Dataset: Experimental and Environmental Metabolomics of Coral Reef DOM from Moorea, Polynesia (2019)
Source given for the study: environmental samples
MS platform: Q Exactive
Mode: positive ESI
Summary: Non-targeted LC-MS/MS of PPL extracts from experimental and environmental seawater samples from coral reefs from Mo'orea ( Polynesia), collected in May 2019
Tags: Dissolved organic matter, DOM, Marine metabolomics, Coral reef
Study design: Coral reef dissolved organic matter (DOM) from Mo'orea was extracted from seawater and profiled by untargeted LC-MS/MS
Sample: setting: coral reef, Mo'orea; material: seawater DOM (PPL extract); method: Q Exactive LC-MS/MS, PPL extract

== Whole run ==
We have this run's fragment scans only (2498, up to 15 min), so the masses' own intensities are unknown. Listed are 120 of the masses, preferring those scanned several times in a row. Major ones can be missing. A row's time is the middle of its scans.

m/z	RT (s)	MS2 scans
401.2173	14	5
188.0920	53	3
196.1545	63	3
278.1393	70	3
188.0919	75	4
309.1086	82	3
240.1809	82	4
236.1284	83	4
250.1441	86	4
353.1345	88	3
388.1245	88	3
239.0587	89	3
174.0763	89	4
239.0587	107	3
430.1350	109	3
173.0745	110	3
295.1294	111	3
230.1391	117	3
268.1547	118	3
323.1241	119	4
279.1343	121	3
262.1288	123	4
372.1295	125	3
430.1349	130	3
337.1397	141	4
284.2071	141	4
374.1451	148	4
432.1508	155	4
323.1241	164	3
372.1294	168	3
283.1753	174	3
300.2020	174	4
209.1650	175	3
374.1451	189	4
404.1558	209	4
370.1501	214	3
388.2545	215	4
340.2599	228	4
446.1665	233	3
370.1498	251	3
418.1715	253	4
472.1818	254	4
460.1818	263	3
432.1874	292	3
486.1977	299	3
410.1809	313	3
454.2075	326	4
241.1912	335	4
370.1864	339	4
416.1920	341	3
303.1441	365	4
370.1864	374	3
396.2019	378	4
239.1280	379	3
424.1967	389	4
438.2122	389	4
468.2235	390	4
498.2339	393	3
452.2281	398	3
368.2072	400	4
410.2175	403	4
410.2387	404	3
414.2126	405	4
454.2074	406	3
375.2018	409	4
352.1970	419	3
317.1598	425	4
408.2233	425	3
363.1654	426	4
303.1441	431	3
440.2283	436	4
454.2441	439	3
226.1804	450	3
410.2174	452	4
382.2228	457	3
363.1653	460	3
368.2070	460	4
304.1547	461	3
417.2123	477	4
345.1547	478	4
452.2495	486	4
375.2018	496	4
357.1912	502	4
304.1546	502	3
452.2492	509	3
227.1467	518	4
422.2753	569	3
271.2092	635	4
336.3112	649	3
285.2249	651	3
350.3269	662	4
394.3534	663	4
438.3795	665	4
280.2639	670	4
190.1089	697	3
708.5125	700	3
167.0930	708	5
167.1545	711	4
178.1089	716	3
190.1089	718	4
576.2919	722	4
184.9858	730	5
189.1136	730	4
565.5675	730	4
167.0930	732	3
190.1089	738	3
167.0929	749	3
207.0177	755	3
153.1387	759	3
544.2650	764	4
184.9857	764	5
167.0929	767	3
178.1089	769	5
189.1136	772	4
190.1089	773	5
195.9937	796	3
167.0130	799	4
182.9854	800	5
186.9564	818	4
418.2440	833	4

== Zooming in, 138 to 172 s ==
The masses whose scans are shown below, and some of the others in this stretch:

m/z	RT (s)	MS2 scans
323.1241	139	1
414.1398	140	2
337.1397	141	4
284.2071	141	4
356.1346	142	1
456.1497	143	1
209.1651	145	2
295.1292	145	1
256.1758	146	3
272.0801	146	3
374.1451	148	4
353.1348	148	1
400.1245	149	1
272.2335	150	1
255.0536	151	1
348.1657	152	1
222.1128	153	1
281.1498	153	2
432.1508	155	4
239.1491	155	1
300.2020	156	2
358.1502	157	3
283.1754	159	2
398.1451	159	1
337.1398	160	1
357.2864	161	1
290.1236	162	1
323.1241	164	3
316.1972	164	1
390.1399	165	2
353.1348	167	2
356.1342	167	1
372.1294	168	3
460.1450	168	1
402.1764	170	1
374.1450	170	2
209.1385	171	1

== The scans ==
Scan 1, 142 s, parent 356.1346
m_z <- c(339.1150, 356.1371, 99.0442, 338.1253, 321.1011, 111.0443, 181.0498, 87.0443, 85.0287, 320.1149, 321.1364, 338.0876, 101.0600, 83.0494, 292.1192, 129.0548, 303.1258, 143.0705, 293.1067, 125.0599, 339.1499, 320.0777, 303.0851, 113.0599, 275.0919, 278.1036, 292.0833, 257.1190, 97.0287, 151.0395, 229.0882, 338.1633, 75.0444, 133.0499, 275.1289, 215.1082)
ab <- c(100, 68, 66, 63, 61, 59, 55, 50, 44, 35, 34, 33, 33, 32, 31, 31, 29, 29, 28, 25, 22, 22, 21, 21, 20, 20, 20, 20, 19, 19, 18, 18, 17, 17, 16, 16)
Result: Ion formula probably C16H22NO8+. Confidence 0.80.
Peak formulas, by exact mass:
- 75.0444 = C3H7O2+
- 83.0494 = C5H7O+
- 85.0287 = C4H5O2+
- 87.0443 = C4H7O2+
- 97.0287 = C5H5O2+
- 99.0442 = C5H7O2+
- 101.0600 = C5H9O2+
- 111.0443 = C6H7O2+
- 113.0599 = C6H9O2+
- 125.0599 = C7H9O2+
- 129.0548 = C6H9O3+
- 133.0499 = C5H9O4+
- 143.0705 = C7H11O3+
- 151.0395 = C8H7O3+
- 181.0498 = C9H9O4+
- 275.0919 = C15H15O5+
- 278.1036 = C14H16NO5+ (C2H6O3 lost)
- 292.1192 = C15H18NO5+ (CH2O2 + H2O lost)
- 356.1371 = precursor

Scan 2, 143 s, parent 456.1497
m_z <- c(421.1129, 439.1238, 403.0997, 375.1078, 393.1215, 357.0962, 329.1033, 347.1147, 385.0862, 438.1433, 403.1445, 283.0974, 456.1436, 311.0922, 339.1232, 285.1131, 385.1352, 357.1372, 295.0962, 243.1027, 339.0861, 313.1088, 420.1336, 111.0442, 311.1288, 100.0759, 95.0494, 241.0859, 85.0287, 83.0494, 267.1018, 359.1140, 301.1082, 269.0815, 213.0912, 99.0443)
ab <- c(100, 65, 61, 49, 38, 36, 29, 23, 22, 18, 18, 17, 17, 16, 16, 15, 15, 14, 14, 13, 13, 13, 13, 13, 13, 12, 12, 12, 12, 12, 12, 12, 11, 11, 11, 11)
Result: Ion formula probably C20H26NO11+. Confidence 0.53.
Peak formulas, by exact mass:
- 83.0494 = C5H7O+
- 85.0287 = C4H5O2+
- 95.0494 = C6H7O+
- 99.0443 = C5H7O2+
- 111.0442 = C6H7O2+
- 213.0912 = C14H13O2+
- 241.0859 = C15H13O3+
- 243.1027 = C15H15O3+
- 267.1018 = C17H15O3+
- 283.0974 = C17H15O4+
- 285.1131 = C17H17O4+
- 295.0962 = C18H15O4+
- 301.1082 = C17H17O5+
- 311.0922 = C18H15O5+
- 311.1288 = C19H19O4+
- 329.1033 = C18H17O6+
- 339.0861 = C19H15O6+
- 357.0962 = C19H17O7+
- 359.1140 = C19H19O7+
- 375.1078 = C19H19O8+
- 421.1129 = C20H21O10+ (H2O + NH3 lost)
- 439.1238 = C20H23O11+ (NH3 lost)

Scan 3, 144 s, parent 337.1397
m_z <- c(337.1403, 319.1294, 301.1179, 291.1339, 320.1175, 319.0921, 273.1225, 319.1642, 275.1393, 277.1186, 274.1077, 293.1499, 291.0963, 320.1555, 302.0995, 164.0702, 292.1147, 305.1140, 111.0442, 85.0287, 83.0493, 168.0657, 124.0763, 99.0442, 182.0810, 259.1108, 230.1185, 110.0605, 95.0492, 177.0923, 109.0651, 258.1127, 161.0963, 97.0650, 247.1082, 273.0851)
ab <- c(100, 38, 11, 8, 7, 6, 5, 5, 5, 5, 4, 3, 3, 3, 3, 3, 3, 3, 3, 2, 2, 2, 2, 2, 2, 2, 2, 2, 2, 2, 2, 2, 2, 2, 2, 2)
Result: C16H21N2O6+; most likely C16H20N2O6 as [M+H]+. No structure assigned. Confidence 0.78.
Peak formulas, by exact mass:
- 83.0493 = C5H7O+
- 85.0287 = C4H5O2+
- 95.0492 = C6H7O+
- 97.0650 = C6H9O+
- 99.0442 = C5H7O2+
- 109.0651 = C7H9O+
- 110.0605 = C6H8NO+
- 111.0442 = C6H7O2+
- 124.0763 = C7H10NO+
- 161.0963 = C11H13O+
- 164.0702 = C9H10NO2+
- 168.0657 = C8H10NO3+
- 182.0810 = C9H12NO3+
- 230.1185 = C14H16NO2+
- 247.1082 = C13H15N2O3+ (C3H6O3 lost)
- 258.1127 = C15H16NO3+ (CH5NO3 lost)
- 274.1077 = C15H16NO4+ (CH5NO2 lost)
- 275.1393 = C15H19N2O3+ (CH2O3 lost)
- 277.1186 = C14H17N2O4+ (C2H4O2 lost)
- 291.1339 = C15H19N2O4+ (CH2O2 lost)
- 293.1499 = C15H21N2O4+ (CO2 lost)
- 301.1179 = C16H17N2O4+ (2 H2O lost)
- 305.1140 = C15H17N2O5+ (CH4O lost)
- 319.1294 = C16H19N2O5+ (H2O lost)
- 337.1403 = precursor

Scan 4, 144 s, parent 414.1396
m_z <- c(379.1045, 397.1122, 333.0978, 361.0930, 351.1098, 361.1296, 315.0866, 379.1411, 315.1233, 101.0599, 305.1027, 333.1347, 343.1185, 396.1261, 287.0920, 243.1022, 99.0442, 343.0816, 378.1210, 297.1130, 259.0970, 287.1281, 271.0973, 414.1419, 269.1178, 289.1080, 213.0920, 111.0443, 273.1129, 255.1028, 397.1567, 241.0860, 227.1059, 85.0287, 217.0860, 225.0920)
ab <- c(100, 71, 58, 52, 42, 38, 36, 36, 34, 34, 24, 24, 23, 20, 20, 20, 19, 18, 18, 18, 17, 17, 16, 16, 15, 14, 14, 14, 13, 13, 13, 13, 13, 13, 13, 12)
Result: C18H24NO10+; most likely C18H20O10 as [M+NH4]+. No structure assigned. Confidence 0.90.
Peak formulas, by exact mass:
- 85.0287 = C4H5O2+
- 99.0442 = C5H7O2+
- 101.0599 = C5H9O2+
- 111.0443 = C6H7O2+
- 213.0920 = C14H13O2+
- 217.0860 = C13H13O3+
- 225.0920 = C15H13O2+
- 241.0860 = C15H13O3+
- 243.1022 = C15H15O3+
- 255.1028 = C16H15O3+
- 259.0970 = C15H15O4+
- 269.1178 = C17H17O3+
- 271.0973 = C16H15O4+
- 273.1129 = C16H17O4+
- 287.0920 = C16H15O5+
- 287.1281 = C17H19O4+
- 289.1080 = C16H17O5+
- 305.1027 = C16H17O6+
- 315.0866 = C17H15O6+
- 333.0978 = C17H17O7+
- 343.0816 = C18H15O7+
- 361.0930 = C18H17O8+ (2 H2O + NH3 lost)
- 397.1122 = C18H21O10+ (NH3 lost)
- 414.1419 = precursor

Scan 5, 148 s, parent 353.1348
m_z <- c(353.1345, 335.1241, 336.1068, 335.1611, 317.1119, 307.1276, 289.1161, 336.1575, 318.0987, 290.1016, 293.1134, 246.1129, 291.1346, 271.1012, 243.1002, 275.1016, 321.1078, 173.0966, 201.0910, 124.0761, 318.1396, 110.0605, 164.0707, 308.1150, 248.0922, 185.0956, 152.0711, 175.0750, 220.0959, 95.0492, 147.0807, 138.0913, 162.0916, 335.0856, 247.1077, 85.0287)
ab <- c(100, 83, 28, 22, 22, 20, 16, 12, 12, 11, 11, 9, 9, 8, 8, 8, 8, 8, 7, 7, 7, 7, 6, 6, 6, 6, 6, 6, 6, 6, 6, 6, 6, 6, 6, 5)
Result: Ion formula probably C16H21N2O7+. Confidence 0.60.
Peak formulas, by exact mass:
- 85.0287 = C4H5O2+
- 95.0492 = C6H7O+
- 110.0605 = C6H8NO+
- 124.0761 = C7H10NO+
- 138.0913 = C8H12NO+
- 147.0807 = C10H11O+
- 152.0711 = C8H10NO2+
- 162.0916 = C10H12NO+
- 164.0707 = C9H10NO2+
- 173.0966 = C12H13O+
- 175.0750 = C11H11O2+
- 185.0956 = C13H13O+
- 201.0910 = C13H13O2+
- 246.1129 = C14H16NO3+
- 247.1077 = C13H15N2O3+
- 248.0922 = C13H14NO4+
- 289.1161 = C12H19NO7+•
- 291.1346 = C15H19N2O4+ (CH2O3 lost)
- 293.1134 = C14H17N2O5+ (C2H4O2 lost)
- 318.0987 = C16H16NO6+ (H2O + NH3 lost)
- 321.1078 = C15H17N2O6+ (CH4O lost)
- 335.1241 = C16H19N2O6+ (H2O lost)
- 353.1345 = precursor

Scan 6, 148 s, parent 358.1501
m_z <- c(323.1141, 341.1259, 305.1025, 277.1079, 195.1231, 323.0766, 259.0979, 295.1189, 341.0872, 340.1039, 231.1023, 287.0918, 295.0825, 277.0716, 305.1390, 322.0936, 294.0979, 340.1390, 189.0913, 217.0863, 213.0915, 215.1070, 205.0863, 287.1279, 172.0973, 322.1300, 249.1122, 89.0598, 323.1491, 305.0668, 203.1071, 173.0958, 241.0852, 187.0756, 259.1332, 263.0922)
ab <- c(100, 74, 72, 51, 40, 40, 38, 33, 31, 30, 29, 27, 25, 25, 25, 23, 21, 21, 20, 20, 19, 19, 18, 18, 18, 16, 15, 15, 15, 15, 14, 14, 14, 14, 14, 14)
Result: Composition C16H24NO8+; not identified further. Confidence 1.00.
Peak formulas, by exact mass:
- 89.0598 = C4H9O2+
- 172.0973 = C8H14NO3+
- 173.0958 = C12H13O+
- 187.0756 = C12H11O2+
- 189.0913 = C12H13O2+
- 195.1231 = C8H19O5+
- 203.1071 = C13H15O2+
- 205.0863 = C12H13O3+
- 213.0915 = C14H13O2+
- 215.1070 = C14H15O2+
- 217.0863 = C13H13O3+
- 231.1023 = C14H15O3+
- 249.1122 = C14H17O4+
- 263.0922 = C14H15O5+
- 277.0716 = C14H13O6+
- 277.1079 = C15H17O5+
- 287.0918 = C16H15O5+
- 294.0979 = C14H16NO6+
- 295.0825 = C14H15O7+
- 295.1189 = C15H19O6+ (CH5NO2 lost)
- 305.1025 = C16H17O6+ (2 H2O + NH3 lost)
- 322.1300 = C16H20NO6+ (2 H2O lost)
- 340.1390 = C16H22NO7+ (H2O lost)

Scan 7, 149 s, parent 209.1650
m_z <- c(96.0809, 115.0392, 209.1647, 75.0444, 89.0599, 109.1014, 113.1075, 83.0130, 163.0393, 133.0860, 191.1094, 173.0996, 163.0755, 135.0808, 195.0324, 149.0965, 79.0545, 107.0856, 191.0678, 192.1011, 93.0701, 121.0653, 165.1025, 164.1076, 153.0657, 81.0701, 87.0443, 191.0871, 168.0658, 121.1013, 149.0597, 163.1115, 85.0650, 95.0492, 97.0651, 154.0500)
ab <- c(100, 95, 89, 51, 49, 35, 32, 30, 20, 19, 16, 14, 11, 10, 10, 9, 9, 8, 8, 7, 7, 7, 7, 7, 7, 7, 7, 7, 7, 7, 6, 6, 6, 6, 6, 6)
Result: Ion formula probably C12H21N2O+. A better scan would help confirm this.

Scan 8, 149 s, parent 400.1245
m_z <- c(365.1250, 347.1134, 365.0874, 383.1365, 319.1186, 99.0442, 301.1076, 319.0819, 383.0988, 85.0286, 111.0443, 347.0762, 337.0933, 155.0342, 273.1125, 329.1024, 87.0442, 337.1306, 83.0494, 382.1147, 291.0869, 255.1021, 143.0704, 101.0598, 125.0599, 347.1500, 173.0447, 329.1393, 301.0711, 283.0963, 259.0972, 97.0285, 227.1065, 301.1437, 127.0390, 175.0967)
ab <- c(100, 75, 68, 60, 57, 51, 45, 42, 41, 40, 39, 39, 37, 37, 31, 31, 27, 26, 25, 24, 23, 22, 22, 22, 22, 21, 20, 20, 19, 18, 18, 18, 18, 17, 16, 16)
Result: Ion formula probably C17H22NO10+. Confidence 0.85.
Peak formulas, by exact mass:
- 83.0494 = C5H7O+
- 85.0286 = C4H5O2+
- 87.0442 = C4H7O2+
- 97.0285 = C5H5O2+
- 99.0442 = C5H7O2+
- 101.0598 = C5H9O2+
- 111.0443 = C6H7O2+
- 125.0599 = C7H9O2+
- 127.0390 = C6H7O3+
- 143.0704 = C7H11O3+
- 155.0342 = C7H7O4+
- 173.0447 = C7H9O5+
- 175.0967 = C8H15O4+
- 227.1065 = C15H15O2+
- 255.1021 = C16H15O3+
- 259.0972 = C15H15O4+
- 273.1125 = C16H17O4+
- 291.0869 = C15H15O6+
- 301.0711 = C16H13O6+
- 319.0819 = C16H15O7+
- 337.0933 = C16H17O8+ (CH5NO2 lost)
- 347.0762 = C17H15O8+ (2 H2O + NH3 lost)
- 365.0874 = C17H17O9+ (H2O + NH3 lost)
- 382.1147 = C17H20NO9+ (H2O lost)
- 383.0988 = C17H19O10+ (NH3 lost)

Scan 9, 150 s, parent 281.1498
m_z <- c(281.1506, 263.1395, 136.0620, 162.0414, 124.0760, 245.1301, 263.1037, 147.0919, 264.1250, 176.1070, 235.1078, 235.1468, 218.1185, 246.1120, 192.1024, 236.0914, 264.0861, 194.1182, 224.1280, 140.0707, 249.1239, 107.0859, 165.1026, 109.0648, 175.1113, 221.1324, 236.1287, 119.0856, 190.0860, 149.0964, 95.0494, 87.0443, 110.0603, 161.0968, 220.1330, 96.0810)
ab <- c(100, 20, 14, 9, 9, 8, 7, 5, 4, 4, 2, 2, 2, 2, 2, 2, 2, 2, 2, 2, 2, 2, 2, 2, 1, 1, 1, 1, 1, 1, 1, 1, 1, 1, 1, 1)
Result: Ion formula probably C14H21N2O4+. Confidence 0.57.
Peak formulas, by exact mass:
- 87.0443 = C4H7O2+
- 95.0494 = C6H7O+
- 96.0810 = C6H10N+
- 107.0859 = C8H11+
- 109.0648 = C7H9O+
- 110.0603 = C6H8NO+
- 119.0856 = C9H11+
- 124.0760 = C7H10NO+
- 140.0707 = C7H10NO2+
- 147.0919 = C9H11N2+
- 161.0968 = C11H13O+
- 165.1026 = C9H13N2O+
- 175.1113 = C12H15O+
- 176.1070 = C11H14NO+
- 190.0860 = C11H12NO2+ (C3H9NO2 lost)
- 192.1024 = C11H14NO2+ (C3H7NO2 lost)
- 194.1182 = C11H16NO2+ (C3H5NO2 lost)
- 218.1185 = C13H16NO2+ (CH5NO2 lost)
- 220.1330 = C13H18NO2+ (CH3NO2 lost)
- 224.1280 = C12H18NO3+ (C2H3NO lost)
- 235.1078 = C12H15N2O3+ (C2H6O lost)
- 236.0914 = C12H14NO4+ (C2H7N lost)
- 236.1287 = C13H18NO3+ (CH3NO lost)
- 246.1120 = C14H16NO3+ (H2O + NH3 lost)
- 249.1239 = C13H17N2O3+ (CH4O lost)
- 263.1395 = C14H19N2O3+ (H2O lost)
- 281.1506 = precursor

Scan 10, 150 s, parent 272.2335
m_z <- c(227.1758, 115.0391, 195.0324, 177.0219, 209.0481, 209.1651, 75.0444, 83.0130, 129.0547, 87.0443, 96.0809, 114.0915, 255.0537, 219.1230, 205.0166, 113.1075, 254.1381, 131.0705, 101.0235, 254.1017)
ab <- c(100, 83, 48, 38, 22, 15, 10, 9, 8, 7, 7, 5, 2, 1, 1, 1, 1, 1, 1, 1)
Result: Ion formula probably C14H30N3O2+. A better scan would help confirm this.

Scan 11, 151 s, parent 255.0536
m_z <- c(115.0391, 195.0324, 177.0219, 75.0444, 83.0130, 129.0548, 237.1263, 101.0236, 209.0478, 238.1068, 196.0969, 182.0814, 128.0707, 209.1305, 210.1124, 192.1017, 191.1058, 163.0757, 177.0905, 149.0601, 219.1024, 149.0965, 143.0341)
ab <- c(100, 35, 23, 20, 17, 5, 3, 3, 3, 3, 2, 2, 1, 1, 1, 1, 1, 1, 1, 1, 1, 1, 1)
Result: Mass differences fit C2H4O2 to 195.0324. Candidate ion formulas, none certain: C8H15O7S+, score 0.52; C11H12ClN2O3+, score 0.29. Assuming C8H15O7S+: assigned product ions: 195.0324 C6H11O5S+, 177.0219 C6H9O4S+, 129.0548 C6H9O3+, 115.0391 C5H7O3+, 83.0130 C4H3O2+, 75.0444 C3H7O2+.

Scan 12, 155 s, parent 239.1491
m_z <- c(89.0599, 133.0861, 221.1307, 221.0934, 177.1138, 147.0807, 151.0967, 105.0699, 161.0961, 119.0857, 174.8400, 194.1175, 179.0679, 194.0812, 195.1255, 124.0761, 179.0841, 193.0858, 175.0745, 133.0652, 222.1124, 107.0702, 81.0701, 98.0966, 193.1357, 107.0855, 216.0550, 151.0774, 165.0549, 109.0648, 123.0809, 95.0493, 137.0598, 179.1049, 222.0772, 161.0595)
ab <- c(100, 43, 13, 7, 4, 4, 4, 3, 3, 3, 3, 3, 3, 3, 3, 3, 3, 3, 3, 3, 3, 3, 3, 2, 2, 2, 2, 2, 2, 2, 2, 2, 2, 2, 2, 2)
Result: Likely pentaethylene glycol, OCCOCCOCCOCCOCCO (C10H22O6, [M+H]+). Confidence 0.76.
Peak formulas, by exact mass:
- 89.0599 = C4H9O2+ (piece *CCOCCO)
- 133.0861 = C6H13O3+ (piece *CCOCCOCCO)
Possible structures for C10H22O6 [M+H]+ (probability):
- pentaethylene glycol, OCCOCCOCCOCCOCCO (76%)
- not listed (24%)

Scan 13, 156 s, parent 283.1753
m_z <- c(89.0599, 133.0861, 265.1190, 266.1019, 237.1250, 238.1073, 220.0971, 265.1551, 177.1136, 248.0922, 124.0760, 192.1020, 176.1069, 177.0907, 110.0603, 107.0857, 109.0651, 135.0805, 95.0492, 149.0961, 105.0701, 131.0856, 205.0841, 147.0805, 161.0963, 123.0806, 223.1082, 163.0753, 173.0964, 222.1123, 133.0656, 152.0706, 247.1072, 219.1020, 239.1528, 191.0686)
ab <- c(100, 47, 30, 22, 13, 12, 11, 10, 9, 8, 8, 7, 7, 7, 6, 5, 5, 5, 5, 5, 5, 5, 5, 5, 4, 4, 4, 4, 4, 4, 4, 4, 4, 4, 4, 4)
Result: Small ions: 133.0861 C6H13O3+, 124.0760 C7H10NO+, 110.0603 C6H8NO+, 89.0599 C4H9O2+. Candidate ion formulas, none certain: C12H27O7+, score 0.12. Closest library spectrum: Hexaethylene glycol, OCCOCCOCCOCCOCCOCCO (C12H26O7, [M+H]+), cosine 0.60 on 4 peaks; too weak to name it.

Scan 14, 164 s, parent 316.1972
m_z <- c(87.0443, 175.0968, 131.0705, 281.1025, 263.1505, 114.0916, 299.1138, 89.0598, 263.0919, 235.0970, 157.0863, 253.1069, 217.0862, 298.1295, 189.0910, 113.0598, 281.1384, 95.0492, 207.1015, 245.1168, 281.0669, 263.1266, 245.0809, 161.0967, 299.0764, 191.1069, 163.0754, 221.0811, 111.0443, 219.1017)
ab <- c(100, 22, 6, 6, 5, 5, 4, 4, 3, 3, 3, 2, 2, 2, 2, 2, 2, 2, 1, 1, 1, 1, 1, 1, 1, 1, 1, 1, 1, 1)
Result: Ion formula probably C12H30NO8+. Confidence 0.66.
Peak formulas, by exact mass:
- 87.0443 = C4H7O2+
- 131.0705 = C6H11O3+

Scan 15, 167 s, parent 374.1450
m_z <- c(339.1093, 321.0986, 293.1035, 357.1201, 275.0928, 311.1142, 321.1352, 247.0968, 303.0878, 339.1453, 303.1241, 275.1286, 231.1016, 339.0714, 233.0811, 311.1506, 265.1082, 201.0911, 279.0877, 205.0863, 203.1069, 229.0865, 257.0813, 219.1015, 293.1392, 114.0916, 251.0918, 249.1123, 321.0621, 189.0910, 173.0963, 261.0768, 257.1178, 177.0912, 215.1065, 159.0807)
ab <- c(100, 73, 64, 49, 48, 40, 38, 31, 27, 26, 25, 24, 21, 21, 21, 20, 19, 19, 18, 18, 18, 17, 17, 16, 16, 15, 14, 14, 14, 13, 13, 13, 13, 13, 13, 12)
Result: C16H24NO9+; most likely C16H20O9 as [M+NH4]+. No structure assigned.

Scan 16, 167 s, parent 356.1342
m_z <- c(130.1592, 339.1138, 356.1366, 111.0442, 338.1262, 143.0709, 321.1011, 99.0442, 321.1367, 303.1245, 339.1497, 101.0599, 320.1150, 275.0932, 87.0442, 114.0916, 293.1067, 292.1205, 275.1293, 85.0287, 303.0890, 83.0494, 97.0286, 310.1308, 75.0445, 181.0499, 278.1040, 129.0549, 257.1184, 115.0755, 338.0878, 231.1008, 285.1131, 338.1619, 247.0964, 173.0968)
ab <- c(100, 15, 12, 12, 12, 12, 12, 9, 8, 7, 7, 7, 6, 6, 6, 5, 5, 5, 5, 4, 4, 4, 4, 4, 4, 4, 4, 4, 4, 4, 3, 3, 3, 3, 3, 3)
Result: Ion formula probably C16H22NO8+.

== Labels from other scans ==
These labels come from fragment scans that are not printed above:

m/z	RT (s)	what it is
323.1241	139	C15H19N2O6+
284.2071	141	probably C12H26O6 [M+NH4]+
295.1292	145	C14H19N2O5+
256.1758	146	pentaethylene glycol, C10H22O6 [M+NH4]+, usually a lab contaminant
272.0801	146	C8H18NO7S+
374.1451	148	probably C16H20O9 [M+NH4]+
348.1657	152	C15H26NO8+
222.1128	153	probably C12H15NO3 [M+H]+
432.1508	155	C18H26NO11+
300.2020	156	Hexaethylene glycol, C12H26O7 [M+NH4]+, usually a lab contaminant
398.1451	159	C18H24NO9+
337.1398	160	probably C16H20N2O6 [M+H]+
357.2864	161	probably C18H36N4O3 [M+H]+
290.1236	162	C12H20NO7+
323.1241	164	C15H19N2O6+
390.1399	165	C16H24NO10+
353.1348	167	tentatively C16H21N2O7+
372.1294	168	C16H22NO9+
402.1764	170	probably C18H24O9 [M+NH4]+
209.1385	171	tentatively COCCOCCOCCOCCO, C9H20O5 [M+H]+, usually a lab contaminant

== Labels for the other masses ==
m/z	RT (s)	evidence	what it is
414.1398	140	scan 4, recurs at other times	probably C18H20O10 [M+NH4]+ (perhaps background, or a peak's tail)
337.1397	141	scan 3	probably C16H20N2O6 [M+H]+
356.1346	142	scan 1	tentatively C16H22NO8+
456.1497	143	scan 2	tentatively C20H26NO11+
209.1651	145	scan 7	tentatively C12H21N2O+
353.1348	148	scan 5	tentatively C16H21N2O7+
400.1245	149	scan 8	tentatively C17H22NO10+
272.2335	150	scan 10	tentatively C14H30N3O2+
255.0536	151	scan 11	unassigned
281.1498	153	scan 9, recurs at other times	tentatively C14H21N2O4+ (perhaps background, or a peak's tail)
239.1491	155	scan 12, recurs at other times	likely pentaethylene glycol, C10H22O6 [M+H]+, usually a lab contaminant (perhaps background, or a peak's tail)
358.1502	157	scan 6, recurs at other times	C16H24NO8+ (perhaps background, or a peak's tail)
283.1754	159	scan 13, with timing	probably [M+H]+ of the molecule that gives 300.2020 (Hexaethylene glycol), usually a lab contaminant
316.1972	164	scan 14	tentatively C12H30NO8+
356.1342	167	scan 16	tentatively C16H22NO8+
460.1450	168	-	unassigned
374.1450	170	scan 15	probably C16H20O9 [M+NH4]+

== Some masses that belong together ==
- At 156 s, 2 masses probably come from one molecule, Hexaethylene glycol (C12H26O7), usually a lab contaminant: 300.2020 [M+NH4]+ and 283.1754 [M+H]+.